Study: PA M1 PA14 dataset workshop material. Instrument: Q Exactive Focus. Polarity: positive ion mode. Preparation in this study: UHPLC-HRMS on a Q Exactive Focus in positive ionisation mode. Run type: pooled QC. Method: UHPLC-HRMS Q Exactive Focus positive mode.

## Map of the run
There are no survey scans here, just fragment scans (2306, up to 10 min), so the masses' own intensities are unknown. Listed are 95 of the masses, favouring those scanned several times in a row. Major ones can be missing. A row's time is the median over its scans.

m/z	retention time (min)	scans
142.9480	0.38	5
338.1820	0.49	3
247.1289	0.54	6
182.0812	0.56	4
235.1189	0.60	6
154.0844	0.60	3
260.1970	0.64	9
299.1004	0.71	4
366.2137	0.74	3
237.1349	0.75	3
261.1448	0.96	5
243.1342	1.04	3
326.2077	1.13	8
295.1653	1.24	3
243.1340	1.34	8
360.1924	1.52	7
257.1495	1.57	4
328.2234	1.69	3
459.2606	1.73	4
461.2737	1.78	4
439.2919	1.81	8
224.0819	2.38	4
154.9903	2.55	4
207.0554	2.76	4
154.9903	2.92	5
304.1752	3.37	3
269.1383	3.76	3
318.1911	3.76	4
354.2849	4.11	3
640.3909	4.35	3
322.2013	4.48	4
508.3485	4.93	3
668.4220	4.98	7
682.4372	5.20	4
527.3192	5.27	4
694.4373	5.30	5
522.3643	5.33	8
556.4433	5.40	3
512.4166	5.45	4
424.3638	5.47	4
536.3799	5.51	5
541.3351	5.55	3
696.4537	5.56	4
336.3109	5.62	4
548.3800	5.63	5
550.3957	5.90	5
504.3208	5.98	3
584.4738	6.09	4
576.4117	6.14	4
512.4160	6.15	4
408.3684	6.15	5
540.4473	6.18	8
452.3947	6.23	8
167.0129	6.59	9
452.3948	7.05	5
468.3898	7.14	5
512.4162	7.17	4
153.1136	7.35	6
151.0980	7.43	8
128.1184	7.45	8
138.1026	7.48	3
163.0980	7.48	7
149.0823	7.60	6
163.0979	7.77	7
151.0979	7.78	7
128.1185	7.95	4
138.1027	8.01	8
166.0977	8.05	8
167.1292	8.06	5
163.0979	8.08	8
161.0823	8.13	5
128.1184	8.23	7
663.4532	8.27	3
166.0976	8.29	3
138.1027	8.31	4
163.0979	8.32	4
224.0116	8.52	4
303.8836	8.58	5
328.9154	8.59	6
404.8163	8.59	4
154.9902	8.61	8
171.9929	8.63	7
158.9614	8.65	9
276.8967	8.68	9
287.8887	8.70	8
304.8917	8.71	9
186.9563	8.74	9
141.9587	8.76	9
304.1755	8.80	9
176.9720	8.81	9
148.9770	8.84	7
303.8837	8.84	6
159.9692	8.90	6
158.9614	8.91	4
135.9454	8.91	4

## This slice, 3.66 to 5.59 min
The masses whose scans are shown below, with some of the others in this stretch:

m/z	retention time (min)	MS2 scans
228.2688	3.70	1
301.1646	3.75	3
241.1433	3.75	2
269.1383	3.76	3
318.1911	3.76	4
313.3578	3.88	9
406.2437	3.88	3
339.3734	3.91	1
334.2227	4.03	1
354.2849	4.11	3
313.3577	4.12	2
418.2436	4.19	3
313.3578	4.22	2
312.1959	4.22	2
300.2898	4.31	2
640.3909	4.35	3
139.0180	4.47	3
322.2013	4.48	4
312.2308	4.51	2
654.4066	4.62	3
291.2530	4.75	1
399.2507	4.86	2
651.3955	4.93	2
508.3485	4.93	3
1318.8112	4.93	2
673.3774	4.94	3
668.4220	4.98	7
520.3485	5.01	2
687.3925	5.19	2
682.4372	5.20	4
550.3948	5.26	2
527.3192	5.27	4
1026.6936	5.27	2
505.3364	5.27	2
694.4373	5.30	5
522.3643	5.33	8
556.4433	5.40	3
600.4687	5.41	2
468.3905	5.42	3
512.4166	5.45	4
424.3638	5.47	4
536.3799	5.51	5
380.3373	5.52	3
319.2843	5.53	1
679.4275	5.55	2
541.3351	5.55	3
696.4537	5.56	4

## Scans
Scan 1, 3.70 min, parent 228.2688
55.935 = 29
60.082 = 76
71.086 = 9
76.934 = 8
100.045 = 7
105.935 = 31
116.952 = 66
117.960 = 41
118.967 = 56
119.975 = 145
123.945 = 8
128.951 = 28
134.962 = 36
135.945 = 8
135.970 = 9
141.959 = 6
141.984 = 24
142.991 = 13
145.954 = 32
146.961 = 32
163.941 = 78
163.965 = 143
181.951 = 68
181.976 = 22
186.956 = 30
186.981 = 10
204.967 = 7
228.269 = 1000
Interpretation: Tentative composition C15H34N+. This spectrum alone may not be enough to confirm it.

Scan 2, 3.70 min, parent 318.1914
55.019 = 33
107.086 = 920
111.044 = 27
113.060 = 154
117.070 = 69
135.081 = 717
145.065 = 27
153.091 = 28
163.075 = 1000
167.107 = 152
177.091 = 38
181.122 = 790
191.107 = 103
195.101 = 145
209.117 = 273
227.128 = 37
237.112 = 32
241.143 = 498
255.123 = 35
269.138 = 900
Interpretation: Ion formula C15H28NO6+; adduct and structure open. Confidence 0.96.

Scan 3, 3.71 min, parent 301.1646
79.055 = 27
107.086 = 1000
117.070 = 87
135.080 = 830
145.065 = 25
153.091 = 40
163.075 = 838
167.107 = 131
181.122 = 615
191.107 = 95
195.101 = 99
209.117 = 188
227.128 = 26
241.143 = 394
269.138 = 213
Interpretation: Likely formula C15H24O6 ([M+H]+, ion C15H25O6+). Confidence 0.97.

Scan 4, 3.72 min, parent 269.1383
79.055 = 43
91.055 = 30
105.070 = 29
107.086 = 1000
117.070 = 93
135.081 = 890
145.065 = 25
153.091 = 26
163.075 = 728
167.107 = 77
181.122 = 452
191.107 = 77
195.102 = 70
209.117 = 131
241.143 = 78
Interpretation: Ion formula C14H21O5+; adduct and structure open. Confidence 1.00.

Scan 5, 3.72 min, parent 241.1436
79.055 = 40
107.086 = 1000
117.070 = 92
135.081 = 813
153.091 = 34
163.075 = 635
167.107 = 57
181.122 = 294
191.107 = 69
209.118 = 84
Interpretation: Ion formula C13H21O4+; adduct and structure open. Confidence 0.99.

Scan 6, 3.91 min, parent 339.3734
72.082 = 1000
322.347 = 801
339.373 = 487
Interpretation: Ion formula C22H47N2+; adduct and structure open. Confidence 0.99.
Structure candidates for C22H46N2 [M+H]+, most likely first:
- N'-[(Z)-octadec-9-enyl]butane-1,4-diamine, CCCCCCCCC=CCCCCCCCCNCCCCN 0.35
- 2-methyl-N'-octadec-9-enylpropane-1,3-diamine, CCCCCCCCC=CCCCCCCCCNCC(C)CN 0.05
- other 0.60

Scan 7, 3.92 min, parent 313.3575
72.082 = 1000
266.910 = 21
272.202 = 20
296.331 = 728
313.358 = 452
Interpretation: Likely formula C20H44N2 ([M+H]+, ion C20H45N2+). Confidence 0.99. Class: Organonitrogen compounds.

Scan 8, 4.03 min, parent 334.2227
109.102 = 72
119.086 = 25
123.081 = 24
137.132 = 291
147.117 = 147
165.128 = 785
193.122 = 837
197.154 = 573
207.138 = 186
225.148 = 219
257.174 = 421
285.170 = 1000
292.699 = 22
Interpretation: Likely formula C16H28O6 ([M+NH4]+, ion C16H32NO6+). Confidence 0.99. Class: Fatty Acyls.
Structure candidates for C16H28O6 [M+NH4]+, most likely first:
- trimethyl 1,3,5-trimethylheptane-1,3,5-tricarboxylate, CCC(C)(CC(C)(CC(C)C(=O)OC)C(=O)OC)C(=O)OC 0.18
- trimethyl decane-1,2,3-tricarboxylate, CCCCCCCC(C(=O)OC)C(CC(=O)OC)C(=O)OC 0.04
- other 0.78

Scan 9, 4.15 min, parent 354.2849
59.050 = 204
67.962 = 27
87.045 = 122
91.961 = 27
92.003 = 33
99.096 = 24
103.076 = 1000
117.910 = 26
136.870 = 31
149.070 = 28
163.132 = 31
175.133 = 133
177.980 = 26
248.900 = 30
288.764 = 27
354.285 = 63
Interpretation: Low-mass fragments fit 103.076 C5H11O2+, 87.045 C4H7O2+. No formula scored well. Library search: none.

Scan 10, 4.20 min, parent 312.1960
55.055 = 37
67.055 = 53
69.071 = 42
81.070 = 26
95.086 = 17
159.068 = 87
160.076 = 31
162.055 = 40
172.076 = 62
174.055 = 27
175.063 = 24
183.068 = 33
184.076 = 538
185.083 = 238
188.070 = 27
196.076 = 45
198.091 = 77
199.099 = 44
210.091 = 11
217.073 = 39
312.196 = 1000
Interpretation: Ion C20H26NO2+; neutral C20H25NO2, RDBE 9; structure open.

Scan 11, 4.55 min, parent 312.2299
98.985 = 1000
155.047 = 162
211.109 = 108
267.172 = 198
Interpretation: Neutral losses: C2H7N to 267.172. Likely formula C14H31O4P ([M+NH4]+, ion C14H35NO4P+). Confidence 0.72. Class: Organic phosphoric acids and derivatives.
Structure candidates for C14H31O4P [M+NH4]+, most likely first:
- dibutyl hexyl phosphate, CCCCCCOP(=O)(OCCCC)OCCCC 0.11
- butyl ethyl octyl phosphate, CCCCCCCCOP(=O)(OCC)OCCCC 0.04
- other 0.85

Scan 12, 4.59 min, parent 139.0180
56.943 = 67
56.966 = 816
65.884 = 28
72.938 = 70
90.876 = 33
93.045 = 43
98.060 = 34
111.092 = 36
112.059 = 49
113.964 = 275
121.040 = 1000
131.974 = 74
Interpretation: Reads as calcium adduct ion (CaC4H7N2O+). Confidence 0.92.

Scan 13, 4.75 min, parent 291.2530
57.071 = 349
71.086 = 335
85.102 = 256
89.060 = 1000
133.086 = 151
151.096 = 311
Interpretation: Likely 2-[2-(2-decoxyethoxy)ethoxy]ethanol, CCCCCCCCCCOCCOCCOCCO or a close isomer (C16H34O4, [M+H]+). Confidence 0.73. Class: Organooxygen compounds.

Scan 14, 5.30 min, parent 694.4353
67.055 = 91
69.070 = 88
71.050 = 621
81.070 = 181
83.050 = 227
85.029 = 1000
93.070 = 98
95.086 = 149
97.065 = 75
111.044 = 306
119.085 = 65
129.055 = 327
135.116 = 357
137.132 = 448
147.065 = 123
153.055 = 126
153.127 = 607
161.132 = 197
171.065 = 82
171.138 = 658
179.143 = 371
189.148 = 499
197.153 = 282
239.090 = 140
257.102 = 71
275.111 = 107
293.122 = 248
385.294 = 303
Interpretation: Ion formula C34H64NO13+; adduct and structure open. Confidence 1.00. Class: Fatty Acyls.

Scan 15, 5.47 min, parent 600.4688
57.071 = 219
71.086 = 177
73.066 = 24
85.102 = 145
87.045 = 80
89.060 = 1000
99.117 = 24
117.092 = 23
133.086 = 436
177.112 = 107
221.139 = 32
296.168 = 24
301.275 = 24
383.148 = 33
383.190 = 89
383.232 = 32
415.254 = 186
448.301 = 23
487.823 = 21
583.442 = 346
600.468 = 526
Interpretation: [M+NH4]+, C30H62O10, C(CCCCCCCCC)CCOCCOCCOCCOCCOCCOCCOCCOCCOCCO, Polidocanol [level 2] The spectrum does not place double bonds or branches. Class: Organic oxygen compounds > Organooxygen compounds.

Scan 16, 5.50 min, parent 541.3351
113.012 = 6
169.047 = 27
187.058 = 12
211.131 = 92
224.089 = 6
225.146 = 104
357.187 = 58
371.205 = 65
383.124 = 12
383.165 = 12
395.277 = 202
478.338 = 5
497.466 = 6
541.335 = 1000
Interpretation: Likely formula C27H50O9 ([M+Na]+, ion C27H50NaO9+). Confidence 0.98. Class: Fatty Acyls.
Structure candidates for C27H50O9 [M+Na]+, most likely first:
- CCCCCCCCC(CC(=O)OC(CCCCCCC)CC(=O)O)OC1OC(C)C(O)C(O)C1O 0.07
- CCCCCCCCC(CC(=O)O)OC(=O)CC(CCCCCCC)OC1OC(C)C(O)C(O)C1O (in silico) 0.06
- other 0.87

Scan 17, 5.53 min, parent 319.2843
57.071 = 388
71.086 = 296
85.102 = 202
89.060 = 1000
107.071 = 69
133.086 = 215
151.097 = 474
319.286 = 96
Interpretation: Putatively Triethylene Glycol Monododecyl Ether (C18H38O4, [M+H]+): CCCCCCCCCCCCOCCOCCOCCO The spectrum does not place double bonds or branches.

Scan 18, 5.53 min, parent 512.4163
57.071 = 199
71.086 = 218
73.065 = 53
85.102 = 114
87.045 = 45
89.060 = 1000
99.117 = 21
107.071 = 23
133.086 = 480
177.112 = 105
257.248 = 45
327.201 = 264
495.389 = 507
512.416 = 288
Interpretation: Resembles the [M+NH4]+ spectrum of Polidocanol (CCCCCCCCCCCCOCCOCCOCCOCCOCCOCCOCCOCCOCCO, m/z 600.4681); the precursor differs by -C4H8O2. Ion C26H58NO8+, neutral C26H54O8. The scaffold is a hypothesis.

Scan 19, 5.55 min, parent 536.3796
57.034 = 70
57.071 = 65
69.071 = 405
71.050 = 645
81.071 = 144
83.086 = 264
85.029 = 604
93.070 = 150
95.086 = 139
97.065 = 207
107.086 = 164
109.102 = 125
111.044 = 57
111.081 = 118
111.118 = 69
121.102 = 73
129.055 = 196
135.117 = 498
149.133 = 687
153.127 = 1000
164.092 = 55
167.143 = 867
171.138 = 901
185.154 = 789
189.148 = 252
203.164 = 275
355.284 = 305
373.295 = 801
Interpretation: Appears at about the same time as scan 16, and the two masses fit one molecule, C27H50O9, as [M+Na]+ there and [M+NH4]+ here. So this ion is probably C27H54NO9+.
Structure candidates for C27H50O9 [M+NH4]+, most likely first:
- CCCCCCCCC(CC(=O)OC(CCCCCCC)CC(=O)O)OC1OC(C)C(O)C(O)C1O 0.07
- CCCCCCCCC(CC(=O)O)OC(=O)CC(CCCCCCC)OC1OC(C)C(O)C(O)C1O (in silico) 0.03
- other 0.90

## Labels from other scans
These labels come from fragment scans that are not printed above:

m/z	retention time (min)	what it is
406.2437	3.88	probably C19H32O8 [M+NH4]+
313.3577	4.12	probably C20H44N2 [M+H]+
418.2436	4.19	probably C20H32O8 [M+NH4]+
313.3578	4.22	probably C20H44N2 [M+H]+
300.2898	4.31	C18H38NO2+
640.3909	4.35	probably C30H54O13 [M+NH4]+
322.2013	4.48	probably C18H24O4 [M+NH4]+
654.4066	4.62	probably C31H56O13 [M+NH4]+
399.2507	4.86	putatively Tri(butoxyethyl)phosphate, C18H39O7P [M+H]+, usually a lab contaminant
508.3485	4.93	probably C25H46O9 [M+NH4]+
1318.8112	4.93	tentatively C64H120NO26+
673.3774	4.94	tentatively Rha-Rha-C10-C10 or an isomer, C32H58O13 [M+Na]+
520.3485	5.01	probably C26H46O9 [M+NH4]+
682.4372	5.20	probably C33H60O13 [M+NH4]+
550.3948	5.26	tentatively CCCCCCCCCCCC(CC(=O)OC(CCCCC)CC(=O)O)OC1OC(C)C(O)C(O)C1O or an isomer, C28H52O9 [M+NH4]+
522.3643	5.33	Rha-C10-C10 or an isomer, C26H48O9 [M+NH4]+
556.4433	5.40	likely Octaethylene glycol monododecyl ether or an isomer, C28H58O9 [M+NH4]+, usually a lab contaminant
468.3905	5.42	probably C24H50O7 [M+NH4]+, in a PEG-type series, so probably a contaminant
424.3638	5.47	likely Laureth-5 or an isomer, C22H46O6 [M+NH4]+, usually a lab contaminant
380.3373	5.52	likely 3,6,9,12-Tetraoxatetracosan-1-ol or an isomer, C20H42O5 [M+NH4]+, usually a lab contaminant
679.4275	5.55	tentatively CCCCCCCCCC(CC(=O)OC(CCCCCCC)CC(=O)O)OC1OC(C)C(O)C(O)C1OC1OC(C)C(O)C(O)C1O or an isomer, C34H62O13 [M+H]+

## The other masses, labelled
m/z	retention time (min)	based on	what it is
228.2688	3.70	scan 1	tentatively C15H34N+
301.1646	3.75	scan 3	probably C15H24O6 [M+H]+
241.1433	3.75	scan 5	C13H21O4+
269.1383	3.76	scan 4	C14H21O5+
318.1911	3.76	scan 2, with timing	probably [M+NH4]+ of the molecule that gives 301.1646 (C15H24O6)
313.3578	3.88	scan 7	probably C20H44N2 [M+H]+
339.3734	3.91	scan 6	C22H47N2+
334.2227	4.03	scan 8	probably C16H28O6 [M+NH4]+
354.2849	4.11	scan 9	no label
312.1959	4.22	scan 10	C20H26NO2+
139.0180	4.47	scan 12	probably a calcium adduct ion
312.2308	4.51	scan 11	probably C14H31O4P [M+NH4]+
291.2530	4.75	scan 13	likely 2-[2-(2-decoxyethoxy)ethoxy]ethanol or an isomer, C16H34O4 [M+H]+, usually a lab contaminant
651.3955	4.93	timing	probably [M+H]+ of the molecule that gives 673.3774 (tentatively Rha-Rha-C10-C10 or an isomer)
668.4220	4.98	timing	probably [M+NH4]+ of the molecule that gives 673.3774 (tentatively Rha-Rha-C10-C10 or an isomer)
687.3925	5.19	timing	probably [M+Na]+ of the molecule that gives 682.4372 (C33H60O13)
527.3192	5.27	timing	probably [M+Na]+ of the molecule that gives 522.3643 (Rha-C10-C10 or an isomer)
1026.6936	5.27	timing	probably [2M+NH4]+ of the molecule that gives 522.3643 (Rha-C10-C10 or an isomer)
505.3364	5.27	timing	probably [M+H]+ of the molecule that gives 522.3643 (Rha-C10-C10 or an isomer)
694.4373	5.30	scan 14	C34H64NO13+
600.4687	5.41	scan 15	putatively Polidocanol or an isomer, C30H62O10 [M+NH4]+, usually a lab contaminant
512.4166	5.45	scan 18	probably C26H54O8 [M+NH4]+, in a PEG-type series, so probably a contaminant
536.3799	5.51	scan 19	probably C27H50O9 [M+NH4]+
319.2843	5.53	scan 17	putatively Triethylene Glycol Monododecyl Ether or an isomer, C18H38O4 [M+H]+, usually a lab contaminant
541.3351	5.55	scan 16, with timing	probably [M+Na]+ of the molecule that gives 536.3799 (C27H50O9)
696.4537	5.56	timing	probably [M+NH4]+ of the molecule that gives 679.4275 (C34H62O13)

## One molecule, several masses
- At 3.75 min, 2 masses probably come from one molecule, C15H24O6: 301.1646 [M+H]+ and 318.1911 [M+NH4]+.
- At 4.94 min, 3 masses probably come from one molecule, tentatively Rha-Rha-C10-C10 or an isomer (C32H58O13): 673.3774 [M+Na]+, 651.3955 [M+H]+ and 668.4220 [M+NH4]+.
- At 5.20 min, 2 masses probably come from one molecule, C33H60O13: 682.4372 [M+NH4]+ and 687.3925 [M+Na]+.
- At 5.33 min, 4 masses probably come from one molecule, Rha-C10-C10 or an isomer (C26H48O9): 522.3643 [M+NH4]+, 505.3364 [M+H]+, 527.3192 [M+Na]+ and 1026.6936 [2M+NH4]+.
- At 5.51 min, 2 masses probably come from one molecule, C27H50O9: 536.3799 [M+NH4]+ and 541.3351 [M+Na]+.
- At 5.55 min, 2 masses probably come from one molecule, tentatively CCCCCCCCCC(CC(=O)OC(CCCCCCC)CC(=O)O)OC1OC(C)C(O)C(O)C1OC1OC(C)C(O)C(O)C1O or an isomer (C34H62O13): 679.4275 [M+H]+ and 696.4537 [M+NH4]+.